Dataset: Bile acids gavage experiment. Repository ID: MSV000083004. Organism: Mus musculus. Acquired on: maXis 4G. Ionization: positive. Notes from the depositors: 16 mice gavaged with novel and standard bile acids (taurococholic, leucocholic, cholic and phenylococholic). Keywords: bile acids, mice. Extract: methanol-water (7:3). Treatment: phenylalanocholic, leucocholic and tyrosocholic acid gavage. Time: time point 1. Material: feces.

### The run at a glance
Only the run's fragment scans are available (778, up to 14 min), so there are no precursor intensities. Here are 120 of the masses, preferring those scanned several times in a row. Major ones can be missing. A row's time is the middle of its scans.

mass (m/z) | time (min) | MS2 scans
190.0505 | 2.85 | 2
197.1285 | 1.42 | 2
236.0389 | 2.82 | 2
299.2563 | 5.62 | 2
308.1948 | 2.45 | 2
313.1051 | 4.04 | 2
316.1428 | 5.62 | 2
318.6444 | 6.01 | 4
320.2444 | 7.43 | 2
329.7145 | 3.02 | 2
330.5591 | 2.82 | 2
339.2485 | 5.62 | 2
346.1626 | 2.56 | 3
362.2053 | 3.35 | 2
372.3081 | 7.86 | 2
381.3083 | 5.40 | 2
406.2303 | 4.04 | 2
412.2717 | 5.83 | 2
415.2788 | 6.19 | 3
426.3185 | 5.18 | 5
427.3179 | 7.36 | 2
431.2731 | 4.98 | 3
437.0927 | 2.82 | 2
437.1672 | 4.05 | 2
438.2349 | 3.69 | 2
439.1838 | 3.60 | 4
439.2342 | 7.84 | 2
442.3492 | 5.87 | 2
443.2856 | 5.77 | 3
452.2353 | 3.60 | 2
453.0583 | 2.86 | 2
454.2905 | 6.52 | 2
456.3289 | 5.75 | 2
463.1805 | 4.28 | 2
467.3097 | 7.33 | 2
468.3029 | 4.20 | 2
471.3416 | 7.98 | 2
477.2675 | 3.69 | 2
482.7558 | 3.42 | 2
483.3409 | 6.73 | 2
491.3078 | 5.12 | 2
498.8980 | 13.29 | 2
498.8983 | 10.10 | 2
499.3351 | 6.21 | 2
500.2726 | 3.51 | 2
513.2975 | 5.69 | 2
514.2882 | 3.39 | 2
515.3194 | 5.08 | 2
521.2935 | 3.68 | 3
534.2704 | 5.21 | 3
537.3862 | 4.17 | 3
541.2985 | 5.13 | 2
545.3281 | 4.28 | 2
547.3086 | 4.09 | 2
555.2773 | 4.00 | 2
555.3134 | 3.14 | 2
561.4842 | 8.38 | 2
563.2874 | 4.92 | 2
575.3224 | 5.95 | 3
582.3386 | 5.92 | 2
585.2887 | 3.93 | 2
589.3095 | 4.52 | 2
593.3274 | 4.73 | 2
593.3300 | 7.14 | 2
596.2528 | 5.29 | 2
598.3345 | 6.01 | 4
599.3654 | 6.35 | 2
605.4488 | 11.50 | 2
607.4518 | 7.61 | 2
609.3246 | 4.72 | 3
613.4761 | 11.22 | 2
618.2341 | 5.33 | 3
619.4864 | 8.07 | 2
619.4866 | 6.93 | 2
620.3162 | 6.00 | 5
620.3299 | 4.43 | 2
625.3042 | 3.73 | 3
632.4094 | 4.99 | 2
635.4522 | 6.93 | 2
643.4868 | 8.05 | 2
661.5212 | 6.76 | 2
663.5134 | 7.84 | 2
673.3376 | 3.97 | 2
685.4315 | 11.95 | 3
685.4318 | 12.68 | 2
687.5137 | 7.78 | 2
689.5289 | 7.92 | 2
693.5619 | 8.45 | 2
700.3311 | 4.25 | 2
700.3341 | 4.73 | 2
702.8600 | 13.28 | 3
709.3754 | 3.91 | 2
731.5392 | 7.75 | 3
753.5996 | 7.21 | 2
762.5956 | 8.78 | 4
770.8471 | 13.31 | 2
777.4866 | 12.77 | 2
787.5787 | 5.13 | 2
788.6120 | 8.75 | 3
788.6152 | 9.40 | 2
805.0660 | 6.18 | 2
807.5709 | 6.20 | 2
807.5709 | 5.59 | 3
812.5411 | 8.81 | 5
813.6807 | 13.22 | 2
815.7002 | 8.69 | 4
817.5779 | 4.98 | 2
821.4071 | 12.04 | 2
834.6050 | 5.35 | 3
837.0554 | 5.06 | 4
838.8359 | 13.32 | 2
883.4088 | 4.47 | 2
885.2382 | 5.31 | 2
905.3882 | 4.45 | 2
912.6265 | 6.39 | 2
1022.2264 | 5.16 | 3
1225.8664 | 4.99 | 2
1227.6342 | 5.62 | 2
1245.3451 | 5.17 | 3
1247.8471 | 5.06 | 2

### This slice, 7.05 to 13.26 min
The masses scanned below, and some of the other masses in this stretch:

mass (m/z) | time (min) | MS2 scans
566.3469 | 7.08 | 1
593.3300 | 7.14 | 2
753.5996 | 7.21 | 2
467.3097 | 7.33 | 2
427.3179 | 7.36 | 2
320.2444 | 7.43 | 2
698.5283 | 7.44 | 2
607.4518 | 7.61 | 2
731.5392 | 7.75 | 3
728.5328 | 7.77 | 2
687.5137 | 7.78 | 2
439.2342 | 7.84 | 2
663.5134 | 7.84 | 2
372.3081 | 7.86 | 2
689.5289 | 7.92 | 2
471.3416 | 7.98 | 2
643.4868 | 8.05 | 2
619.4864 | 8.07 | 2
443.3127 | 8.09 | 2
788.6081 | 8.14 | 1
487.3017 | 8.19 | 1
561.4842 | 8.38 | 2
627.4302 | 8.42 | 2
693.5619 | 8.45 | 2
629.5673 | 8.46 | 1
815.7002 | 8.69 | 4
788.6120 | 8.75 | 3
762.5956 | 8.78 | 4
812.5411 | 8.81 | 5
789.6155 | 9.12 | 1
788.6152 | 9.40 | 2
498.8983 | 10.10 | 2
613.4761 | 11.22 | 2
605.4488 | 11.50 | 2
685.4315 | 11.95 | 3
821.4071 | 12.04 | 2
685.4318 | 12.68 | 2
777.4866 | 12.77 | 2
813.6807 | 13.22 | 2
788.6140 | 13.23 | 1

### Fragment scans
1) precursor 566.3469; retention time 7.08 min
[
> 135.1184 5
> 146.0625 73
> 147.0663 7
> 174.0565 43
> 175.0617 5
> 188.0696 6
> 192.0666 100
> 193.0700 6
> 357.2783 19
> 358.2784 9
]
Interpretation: Likely formula C34H47NO6 ([M+H]+, ion C34H48NO6+). Estimated probability 0.88.
Structure candidates for C34H47NO6 [M+H]+, most likely first:
- CC(CCC(=O)O)C1CCC2C3C(O)CC4CC(OC(=O)CC5C(=O)Nc6ccccc65)CCC4(C)C3CCC12C (in silico), p=0.17
- CC(CCC(=O)O)C1CCC2C3CC(O)C4CC(OC(=O)CC5C(=O)Nc6ccccc65)CCC4(C)C3CCC12C (in silico), p=0.05
- none of these, p=0.78

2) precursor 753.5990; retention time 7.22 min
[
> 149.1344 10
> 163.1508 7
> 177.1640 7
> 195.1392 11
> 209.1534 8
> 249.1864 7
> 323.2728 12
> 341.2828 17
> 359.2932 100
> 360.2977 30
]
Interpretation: Ion formula C48H81O6+; adduct and structure open. Estimated probability 1.00. Class: Steroids and steroid derivatives.

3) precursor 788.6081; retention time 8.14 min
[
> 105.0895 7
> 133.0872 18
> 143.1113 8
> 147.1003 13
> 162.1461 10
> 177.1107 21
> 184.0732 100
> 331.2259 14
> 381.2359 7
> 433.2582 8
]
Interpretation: PC 36:1, C44H86NO8P, [M+H]+; phosphatidylcholine by its class-specific fragments.

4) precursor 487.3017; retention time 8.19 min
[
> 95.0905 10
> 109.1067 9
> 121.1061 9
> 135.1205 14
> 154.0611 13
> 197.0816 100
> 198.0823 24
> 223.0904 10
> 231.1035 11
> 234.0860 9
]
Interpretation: Ion formula probably C29H43O6+. Estimated probability 0.55.

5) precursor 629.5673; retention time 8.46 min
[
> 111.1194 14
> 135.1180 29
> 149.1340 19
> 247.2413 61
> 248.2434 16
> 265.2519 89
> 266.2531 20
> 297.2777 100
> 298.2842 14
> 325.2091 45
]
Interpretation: Ion formula C38H77O6+; adduct and structure open. Estimated probability 0.99. Class: Fatty Acyls.

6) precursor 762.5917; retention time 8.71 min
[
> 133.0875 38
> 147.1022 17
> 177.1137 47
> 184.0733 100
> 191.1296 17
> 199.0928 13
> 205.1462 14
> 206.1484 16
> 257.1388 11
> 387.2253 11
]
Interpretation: Fragments are those of a phosphatidylcholine. Mass fits PC 34:0, C42H84NO8P, as [M+H]+.

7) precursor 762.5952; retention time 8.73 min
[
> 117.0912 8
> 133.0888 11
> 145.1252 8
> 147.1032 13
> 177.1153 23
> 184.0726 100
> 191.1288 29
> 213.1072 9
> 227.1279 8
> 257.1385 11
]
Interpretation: phosphatidylcholine; PC 34:0; C42H84NO8P; [M+H]+.

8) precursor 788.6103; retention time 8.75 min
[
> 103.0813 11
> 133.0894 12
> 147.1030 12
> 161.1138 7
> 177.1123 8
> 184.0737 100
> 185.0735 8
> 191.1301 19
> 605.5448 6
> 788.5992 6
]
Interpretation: Lipid: PC 36:1 (C44H86NO8P, [M+H]+).

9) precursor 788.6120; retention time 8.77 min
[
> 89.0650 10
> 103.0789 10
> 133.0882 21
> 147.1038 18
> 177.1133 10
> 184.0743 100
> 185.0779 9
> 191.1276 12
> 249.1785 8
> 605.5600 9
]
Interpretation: phosphatidylcholine; PC 36:1; C44H86NO8P; [M+H]+.

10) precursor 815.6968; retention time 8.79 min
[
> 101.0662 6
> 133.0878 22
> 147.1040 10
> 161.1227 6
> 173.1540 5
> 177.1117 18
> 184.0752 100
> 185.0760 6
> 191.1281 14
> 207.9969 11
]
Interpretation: Fragments are those of a sphingomyelin. Mass fits SM 42:1;O2, C47H95N2O6P, as [M+H]+.

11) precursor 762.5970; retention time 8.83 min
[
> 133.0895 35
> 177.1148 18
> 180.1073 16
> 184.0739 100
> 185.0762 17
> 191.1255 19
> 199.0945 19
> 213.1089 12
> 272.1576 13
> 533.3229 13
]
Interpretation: Lipid: PC 34:0 (C42H84NO8P, [M+H]+).

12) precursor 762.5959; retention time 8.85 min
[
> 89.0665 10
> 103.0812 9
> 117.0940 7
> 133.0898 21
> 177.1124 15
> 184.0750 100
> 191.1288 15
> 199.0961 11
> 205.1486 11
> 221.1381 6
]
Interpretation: Level 3: PC 34:0 | C42H84NO8P | [M+H]+.

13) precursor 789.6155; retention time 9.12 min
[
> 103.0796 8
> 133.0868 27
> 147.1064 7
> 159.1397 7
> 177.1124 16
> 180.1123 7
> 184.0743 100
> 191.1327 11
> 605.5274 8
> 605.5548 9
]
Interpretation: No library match. No confident formula. Low-mass fragments fit 133.0868 C6H13O3+. Commonly read as 133.0868 (polyethylene glycol unit), though other structures fit.

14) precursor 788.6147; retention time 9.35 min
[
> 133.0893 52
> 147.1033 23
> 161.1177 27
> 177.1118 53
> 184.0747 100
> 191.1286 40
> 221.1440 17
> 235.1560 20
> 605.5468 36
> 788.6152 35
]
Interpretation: PC 36:1, C44H86NO8P, [M+H]+; phosphatidylcholine by its class-specific fragments.

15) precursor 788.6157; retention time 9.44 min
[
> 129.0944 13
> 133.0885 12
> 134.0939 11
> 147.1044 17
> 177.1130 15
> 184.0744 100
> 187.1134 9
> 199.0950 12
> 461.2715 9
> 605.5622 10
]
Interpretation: [M+H]+ of PC 36:1, C44H86NO8P (rule-based lipid annotation).

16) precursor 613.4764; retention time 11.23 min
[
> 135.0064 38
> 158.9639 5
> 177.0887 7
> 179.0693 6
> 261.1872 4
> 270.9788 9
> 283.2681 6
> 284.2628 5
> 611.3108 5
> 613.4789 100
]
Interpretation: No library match. No confident formula.

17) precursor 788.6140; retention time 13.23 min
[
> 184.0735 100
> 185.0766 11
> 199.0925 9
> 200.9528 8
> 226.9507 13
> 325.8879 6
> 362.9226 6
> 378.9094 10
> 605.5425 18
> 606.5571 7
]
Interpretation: Level 3: PC 36:1 | C44H86NO8P | [M+H]+.

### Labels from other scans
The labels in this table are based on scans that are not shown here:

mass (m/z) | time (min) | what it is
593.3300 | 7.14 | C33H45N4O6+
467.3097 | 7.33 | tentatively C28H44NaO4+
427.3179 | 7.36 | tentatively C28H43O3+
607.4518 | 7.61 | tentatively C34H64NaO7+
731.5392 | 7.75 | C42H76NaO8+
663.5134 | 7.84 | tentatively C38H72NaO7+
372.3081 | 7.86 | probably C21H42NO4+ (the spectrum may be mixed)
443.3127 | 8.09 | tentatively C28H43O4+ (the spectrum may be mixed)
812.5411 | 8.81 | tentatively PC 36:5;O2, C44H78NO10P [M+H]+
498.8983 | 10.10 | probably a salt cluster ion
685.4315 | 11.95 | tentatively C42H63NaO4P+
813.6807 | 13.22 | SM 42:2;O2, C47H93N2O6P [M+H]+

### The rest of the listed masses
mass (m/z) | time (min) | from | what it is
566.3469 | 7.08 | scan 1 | probably C34H47NO6 [M+H]+
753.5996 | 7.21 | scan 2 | C48H81O6+
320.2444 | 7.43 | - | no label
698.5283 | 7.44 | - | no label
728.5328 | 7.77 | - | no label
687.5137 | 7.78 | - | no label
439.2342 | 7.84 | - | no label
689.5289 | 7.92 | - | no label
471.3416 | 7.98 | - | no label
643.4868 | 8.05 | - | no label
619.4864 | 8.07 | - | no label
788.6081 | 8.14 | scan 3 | PC 36:1, C44H86NO8P [M+H]+
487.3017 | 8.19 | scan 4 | tentatively C29H43O6+
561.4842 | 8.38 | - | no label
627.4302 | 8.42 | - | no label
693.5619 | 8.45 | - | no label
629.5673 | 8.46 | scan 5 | C38H77O6+
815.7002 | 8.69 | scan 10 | SM 42:1;O2, C47H95N2O6P [M+H]+
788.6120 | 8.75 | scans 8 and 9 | PC 36:1, C44H86NO8P [M+H]+
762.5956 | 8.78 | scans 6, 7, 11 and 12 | PC 34:0, C42H84NO8P [M+H]+
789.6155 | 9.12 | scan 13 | no label
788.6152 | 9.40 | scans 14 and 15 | PC 36:1, C44H86NO8P [M+H]+
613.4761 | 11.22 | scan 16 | no label
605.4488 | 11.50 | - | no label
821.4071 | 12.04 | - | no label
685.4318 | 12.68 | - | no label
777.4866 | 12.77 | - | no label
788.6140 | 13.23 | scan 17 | PC 36:1, C44H86NO8P [M+H]+